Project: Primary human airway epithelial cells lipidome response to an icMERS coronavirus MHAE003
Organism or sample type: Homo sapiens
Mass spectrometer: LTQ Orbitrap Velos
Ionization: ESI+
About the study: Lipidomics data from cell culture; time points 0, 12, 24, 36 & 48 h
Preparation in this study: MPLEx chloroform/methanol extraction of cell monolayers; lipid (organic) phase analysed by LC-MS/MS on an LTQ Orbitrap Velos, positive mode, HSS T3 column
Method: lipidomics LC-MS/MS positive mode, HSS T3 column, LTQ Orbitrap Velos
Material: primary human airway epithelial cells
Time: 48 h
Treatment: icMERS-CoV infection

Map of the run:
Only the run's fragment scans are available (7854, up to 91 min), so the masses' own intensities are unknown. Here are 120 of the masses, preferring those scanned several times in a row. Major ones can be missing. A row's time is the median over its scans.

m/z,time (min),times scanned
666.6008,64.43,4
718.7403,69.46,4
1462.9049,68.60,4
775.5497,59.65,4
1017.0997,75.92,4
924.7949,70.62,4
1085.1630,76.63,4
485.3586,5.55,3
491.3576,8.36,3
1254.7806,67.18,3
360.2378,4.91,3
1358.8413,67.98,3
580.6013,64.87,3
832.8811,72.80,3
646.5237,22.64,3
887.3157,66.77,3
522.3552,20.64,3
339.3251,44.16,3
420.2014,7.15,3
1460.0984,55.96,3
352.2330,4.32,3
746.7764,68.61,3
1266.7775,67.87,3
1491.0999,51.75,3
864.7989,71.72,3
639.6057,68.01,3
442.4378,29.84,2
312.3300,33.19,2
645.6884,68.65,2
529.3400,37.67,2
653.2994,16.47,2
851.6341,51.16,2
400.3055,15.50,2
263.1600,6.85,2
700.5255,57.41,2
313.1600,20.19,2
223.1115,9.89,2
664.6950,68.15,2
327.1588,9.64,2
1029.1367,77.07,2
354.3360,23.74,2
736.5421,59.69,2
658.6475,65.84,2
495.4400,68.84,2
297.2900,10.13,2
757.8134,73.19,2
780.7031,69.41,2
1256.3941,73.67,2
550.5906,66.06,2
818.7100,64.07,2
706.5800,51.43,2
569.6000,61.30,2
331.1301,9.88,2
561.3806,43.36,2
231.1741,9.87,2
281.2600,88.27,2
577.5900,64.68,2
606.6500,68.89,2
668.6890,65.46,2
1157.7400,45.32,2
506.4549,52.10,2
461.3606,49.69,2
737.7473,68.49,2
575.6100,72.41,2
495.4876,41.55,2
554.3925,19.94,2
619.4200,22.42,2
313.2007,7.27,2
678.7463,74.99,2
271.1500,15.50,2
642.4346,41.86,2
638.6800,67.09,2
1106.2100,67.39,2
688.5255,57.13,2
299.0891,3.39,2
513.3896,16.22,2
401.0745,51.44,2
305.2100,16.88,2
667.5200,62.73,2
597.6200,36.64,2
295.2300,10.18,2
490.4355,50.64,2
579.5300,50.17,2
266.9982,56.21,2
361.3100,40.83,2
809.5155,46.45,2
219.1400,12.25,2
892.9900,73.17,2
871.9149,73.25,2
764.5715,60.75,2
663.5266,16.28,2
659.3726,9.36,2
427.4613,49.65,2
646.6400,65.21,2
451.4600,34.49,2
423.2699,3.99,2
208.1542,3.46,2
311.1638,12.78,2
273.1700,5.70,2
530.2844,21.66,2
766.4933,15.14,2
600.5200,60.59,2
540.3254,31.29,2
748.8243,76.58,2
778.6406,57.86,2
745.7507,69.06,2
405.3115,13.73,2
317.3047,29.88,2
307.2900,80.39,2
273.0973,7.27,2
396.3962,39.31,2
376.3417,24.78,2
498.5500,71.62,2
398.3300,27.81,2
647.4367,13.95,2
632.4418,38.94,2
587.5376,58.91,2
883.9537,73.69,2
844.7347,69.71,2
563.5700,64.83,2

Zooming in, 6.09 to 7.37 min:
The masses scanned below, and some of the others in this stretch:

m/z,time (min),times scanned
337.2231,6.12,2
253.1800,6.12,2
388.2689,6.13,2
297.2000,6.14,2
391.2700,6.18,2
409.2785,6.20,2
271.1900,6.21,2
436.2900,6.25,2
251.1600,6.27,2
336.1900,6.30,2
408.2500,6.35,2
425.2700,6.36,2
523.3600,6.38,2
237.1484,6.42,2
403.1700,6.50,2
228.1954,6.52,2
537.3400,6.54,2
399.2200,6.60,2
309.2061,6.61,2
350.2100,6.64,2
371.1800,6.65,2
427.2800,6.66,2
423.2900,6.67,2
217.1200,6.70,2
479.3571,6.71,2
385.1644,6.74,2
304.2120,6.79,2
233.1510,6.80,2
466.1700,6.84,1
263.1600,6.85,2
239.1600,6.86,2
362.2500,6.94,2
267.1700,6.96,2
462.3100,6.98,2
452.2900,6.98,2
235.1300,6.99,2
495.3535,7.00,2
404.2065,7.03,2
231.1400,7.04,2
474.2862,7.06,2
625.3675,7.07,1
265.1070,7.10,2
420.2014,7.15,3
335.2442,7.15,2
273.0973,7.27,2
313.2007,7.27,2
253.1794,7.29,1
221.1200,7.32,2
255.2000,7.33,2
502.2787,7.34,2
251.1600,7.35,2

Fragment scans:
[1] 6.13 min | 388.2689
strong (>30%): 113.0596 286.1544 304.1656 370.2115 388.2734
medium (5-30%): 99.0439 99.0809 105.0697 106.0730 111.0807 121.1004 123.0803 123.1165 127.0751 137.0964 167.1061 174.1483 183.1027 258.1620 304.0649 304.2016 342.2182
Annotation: Fragments with one fitting formula: 137.0964 C9H13O+, 123.1165 C9H15+, 121.1004 C9H13+, 111.0807 C7H11O+, 105.0697 C8H9+, 99.0809 C6H11O+. Formula: undetermined. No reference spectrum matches.

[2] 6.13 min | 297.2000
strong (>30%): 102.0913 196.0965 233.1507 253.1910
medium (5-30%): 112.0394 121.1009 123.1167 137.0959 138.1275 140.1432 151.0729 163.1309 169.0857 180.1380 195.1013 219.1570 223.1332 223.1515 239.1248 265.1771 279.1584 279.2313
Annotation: Fragments with one fitting formula: 140.1432 C9H18N+, 138.1275 C9H16N+, 123.1167 C9H15+, 121.1009 C9H13+. Formula: undetermined. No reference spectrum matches.

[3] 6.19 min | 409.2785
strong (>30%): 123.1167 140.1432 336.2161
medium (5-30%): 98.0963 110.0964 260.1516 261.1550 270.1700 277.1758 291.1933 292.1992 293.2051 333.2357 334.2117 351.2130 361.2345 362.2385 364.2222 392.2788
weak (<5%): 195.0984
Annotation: Ion formula probably C21H37N4O4+. Another ion of the same compound would help confirm this. Confidence 0.59.
Peak formulas, by exact mass:
98.0963: C6H12N+
110.0964: C7H12N+
123.1167: C9H15+
140.1432: C9H18N+
260.1516: C15H20N2O2+•
261.1550: C10H21N4O4+ (loss of C11H16)
270.1700: C14H24NO4+ (loss of C7H13N3)
334.2117: C18H28N3O3+ (loss of C3H9NO)
336.2161: C19H30NO4+ (loss of C2H7N3)
364.2222: C19H30N3O4+ (loss of C2H7N)
392.2788: C21H36N4O3+•

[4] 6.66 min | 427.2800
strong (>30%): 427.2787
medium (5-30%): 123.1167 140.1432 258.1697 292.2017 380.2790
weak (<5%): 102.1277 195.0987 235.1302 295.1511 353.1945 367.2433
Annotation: Fragments with one fitting formula: 140.1432 C9H18N+, 123.1167 C9H15+, 102.1277 C6H16N+. Formula: undetermined. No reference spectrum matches.

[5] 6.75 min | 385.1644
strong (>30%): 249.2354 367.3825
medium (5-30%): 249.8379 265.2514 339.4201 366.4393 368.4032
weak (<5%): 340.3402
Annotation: Composition C22H25O6+; not identified further. A better scan would help confirm this. Some main peaks are unassigned, so the spectrum may be mixed.

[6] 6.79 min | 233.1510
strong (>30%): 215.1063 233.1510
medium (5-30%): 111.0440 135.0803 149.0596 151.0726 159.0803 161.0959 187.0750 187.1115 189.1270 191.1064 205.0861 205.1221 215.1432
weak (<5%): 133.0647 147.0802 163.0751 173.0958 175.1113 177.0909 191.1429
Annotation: Formula: undetermined. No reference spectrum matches.

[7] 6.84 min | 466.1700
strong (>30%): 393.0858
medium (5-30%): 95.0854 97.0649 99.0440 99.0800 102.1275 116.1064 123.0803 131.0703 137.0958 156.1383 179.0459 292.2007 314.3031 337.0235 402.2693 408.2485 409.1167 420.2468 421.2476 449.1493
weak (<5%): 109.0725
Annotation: Fragments with one fitting formula: 156.1383 C9H18NO+, 131.0703 C6H11O3+, 102.1275 C6H16N+, 97.0649 C6H9O+, 95.0854 C7H11+. Formula: undetermined. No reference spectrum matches.

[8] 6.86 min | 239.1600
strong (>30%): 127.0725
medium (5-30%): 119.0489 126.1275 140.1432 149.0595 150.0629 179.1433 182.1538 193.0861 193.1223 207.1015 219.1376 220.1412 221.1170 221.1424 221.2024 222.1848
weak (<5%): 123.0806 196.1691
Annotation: Formula: undetermined. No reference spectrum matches.

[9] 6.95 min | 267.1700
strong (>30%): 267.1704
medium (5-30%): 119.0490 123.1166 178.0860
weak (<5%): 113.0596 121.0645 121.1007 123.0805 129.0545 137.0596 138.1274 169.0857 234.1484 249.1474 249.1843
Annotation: Ion C14H23N2O3+, likely [M+H]+ of C14H22N2O3; structure open. Confidence 0.78.
Peak formulas, by exact mass:
113.0596: C6H9O2+ (loss of C8H14N2O)
119.0490: C8H7O+ (loss of C6H16N2O2)
121.0645: C8H9O+ (loss of C6H14N2O2)
121.1007: C9H13+ (loss of C5H10N2O3)
123.0805: C8H11O+ (loss of C6H12N2O2)
123.1166: C9H15+ (loss of C5H8N2O3)
129.0545: C6H9O3+ (loss of C8H14N2)
137.0596: C8H9O2+ (loss of C6H14N2O)
138.1274: C9H16N+ (loss of C5H7NO3)
169.0857: C9H13O3+ (loss of C5H10N2)
178.0860: C10H12NO2+ (loss of C4H11NO)
267.1704: precursor
Candidates for C14H22N2O3 [M+H]+, with the chance of each:
CC1(C)CC(NC(=O)c2ccco2)CC(C)(C)N1O: 0.22
CC1(C)CC(N2CC(=O)C=CC2=O)CC(C)(C)N1O: 0.07
not listed: 0.71

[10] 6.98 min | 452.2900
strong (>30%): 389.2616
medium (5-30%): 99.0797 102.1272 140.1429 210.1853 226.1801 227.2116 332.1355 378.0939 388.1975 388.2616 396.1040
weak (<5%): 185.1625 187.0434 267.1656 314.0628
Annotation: Ion formula probably C27H38N3O3+. A better scan would help confirm this.

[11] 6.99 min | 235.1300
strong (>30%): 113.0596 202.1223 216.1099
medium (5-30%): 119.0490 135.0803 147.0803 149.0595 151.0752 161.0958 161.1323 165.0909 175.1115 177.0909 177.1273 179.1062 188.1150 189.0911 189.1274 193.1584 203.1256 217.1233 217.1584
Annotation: Formula: undetermined. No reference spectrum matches.

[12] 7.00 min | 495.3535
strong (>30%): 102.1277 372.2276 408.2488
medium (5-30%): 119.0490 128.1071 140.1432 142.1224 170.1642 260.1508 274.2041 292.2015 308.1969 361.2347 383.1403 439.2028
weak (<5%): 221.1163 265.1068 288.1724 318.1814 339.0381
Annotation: Fragments with one fitting formula: 170.1642 C9H20N3+, 140.1432 C9H18N+, 128.1071 C7H14NO+, 102.1277 C6H16N+. Formula: undetermined. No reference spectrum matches.

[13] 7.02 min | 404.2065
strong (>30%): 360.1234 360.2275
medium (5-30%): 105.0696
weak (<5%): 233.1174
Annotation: Ion formula probably C22H30NO6+. A better scan would help confirm this. Some main peaks are unassigned, so the spectrum may be mixed.

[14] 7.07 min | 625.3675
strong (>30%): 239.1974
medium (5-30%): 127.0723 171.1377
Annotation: Candidate ion formulas, none certain: C35H54NaO8+ 0.10. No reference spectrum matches.

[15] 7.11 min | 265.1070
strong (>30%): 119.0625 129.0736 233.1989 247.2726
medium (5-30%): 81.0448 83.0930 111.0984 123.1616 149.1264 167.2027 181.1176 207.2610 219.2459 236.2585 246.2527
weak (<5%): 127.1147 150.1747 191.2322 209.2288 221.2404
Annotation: Ion formula probably C14H17O5+. A better scan would help confirm this. Some main peaks are unassigned, so the spectrum may be mixed.

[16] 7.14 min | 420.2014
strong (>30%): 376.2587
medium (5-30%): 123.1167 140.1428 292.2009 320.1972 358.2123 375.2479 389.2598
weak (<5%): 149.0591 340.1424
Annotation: Fragments with one fitting formula: 140.1428 C9H18N+, 123.1167 C9H15+. Formula: undetermined. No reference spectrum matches.

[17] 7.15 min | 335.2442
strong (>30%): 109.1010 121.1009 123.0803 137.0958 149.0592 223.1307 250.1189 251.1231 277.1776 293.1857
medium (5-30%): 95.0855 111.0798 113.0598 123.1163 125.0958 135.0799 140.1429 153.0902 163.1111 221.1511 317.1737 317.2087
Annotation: Fragments with one fitting formula: 140.1429 C9H18N+, 123.1163 C9H15+, 121.1009 C9H13+, 113.0598 C6H9O2+, 109.1010 C8H13+, 95.0855 C7H11+. Formula: undetermined. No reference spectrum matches.

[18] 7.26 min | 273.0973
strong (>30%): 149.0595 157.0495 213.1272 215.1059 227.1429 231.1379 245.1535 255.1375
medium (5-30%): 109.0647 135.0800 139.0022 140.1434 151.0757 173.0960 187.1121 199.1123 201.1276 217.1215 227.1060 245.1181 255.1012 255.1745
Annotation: Formula: undetermined. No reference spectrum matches.

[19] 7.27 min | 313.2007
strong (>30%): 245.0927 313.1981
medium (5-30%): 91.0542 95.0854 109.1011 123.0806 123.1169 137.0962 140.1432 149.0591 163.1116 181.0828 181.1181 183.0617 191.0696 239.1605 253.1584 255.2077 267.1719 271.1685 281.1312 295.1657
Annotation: Ion formula probably C17H29O5+.

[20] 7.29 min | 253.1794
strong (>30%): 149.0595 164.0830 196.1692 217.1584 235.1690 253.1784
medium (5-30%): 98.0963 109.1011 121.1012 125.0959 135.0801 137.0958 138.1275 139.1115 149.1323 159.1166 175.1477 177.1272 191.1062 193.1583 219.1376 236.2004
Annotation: Ion C15H25O3+, likely [M+H]+ of C15H24O3; structure open. Confidence 0.95.
Peak formulas, by exact mass:
109.1011: C8H13+ (loss of C7H12O3)
121.1012: C9H13+ (loss of C6H12O3)
125.0959: C8H13O+ (loss of C7H12O2)
135.0801: C9H11O+ (loss of C6H14O2)
137.0958: C9H13O+ (loss of C6H12O2)
139.1115: C9H15O+ (loss of C6H10O2)
149.1323: C11H17+ (loss of C4H8O3)
159.1166: C12H15+
164.0830: C10H12O2+•
175.1477: C13H19+ (loss of C2H6O3)
177.1272: C12H17O+ (loss of C3H8O2)
191.1062: C12H15O2+
193.1583: C13H21O+ (loss of C2H4O2)
217.1584: C15H21O+ (loss of 2 H2O)
219.1376: C14H19O2+
235.1690: C15H23O2+ (loss of H2O)
253.1784: precursor

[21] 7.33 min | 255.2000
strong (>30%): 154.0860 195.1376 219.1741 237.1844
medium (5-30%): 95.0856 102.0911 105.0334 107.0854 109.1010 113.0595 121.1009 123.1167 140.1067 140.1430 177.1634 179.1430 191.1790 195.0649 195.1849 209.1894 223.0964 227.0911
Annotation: Formula: undetermined. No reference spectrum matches.

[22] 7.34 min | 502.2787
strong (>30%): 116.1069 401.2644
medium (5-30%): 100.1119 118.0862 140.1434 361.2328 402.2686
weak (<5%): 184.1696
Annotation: Fragments with one fitting formula: 140.1434 C9H18N+, 118.0862 C5H12NO2+, 100.1119 C6H14N+. Formula: undetermined. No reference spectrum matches.

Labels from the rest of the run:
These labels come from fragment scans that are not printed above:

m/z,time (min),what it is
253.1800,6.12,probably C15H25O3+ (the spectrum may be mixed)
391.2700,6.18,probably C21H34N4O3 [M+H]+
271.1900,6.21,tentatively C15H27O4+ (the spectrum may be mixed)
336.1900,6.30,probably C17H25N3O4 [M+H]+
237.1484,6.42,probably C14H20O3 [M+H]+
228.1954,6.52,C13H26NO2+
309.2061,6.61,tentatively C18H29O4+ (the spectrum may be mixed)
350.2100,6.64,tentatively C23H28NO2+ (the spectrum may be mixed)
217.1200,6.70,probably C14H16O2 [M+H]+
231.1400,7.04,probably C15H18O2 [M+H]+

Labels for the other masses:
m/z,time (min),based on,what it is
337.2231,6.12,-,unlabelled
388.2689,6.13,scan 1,unlabelled
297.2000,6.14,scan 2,unlabelled
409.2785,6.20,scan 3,tentatively C21H37N4O4+
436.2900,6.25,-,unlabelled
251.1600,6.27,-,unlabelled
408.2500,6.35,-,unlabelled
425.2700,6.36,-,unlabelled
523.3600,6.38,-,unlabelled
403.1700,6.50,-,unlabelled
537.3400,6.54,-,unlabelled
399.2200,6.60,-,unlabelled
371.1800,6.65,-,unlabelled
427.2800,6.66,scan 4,unlabelled
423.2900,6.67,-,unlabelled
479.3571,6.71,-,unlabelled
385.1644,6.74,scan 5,probably C22H25O6+ (the spectrum may be mixed)
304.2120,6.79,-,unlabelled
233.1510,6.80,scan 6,unlabelled
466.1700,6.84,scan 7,unlabelled
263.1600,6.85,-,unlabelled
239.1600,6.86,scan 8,unlabelled
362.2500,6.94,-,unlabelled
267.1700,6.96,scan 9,probably C14H22N2O3 [M+H]+
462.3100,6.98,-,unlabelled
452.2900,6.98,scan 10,tentatively C27H38N3O3+
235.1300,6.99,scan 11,unlabelled
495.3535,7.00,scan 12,unlabelled
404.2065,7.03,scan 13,tentatively C22H30NO6+ (the spectrum may be mixed)
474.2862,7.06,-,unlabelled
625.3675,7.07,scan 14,unlabelled
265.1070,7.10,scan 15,tentatively C14H17O5+ (the spectrum may be mixed)
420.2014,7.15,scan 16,unlabelled
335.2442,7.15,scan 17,unlabelled
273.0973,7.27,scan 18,unlabelled
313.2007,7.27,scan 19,tentatively C17H29O5+
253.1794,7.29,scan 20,probably C15H24O3 [M+H]+
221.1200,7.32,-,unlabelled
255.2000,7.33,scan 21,unlabelled
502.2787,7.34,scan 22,unlabelled
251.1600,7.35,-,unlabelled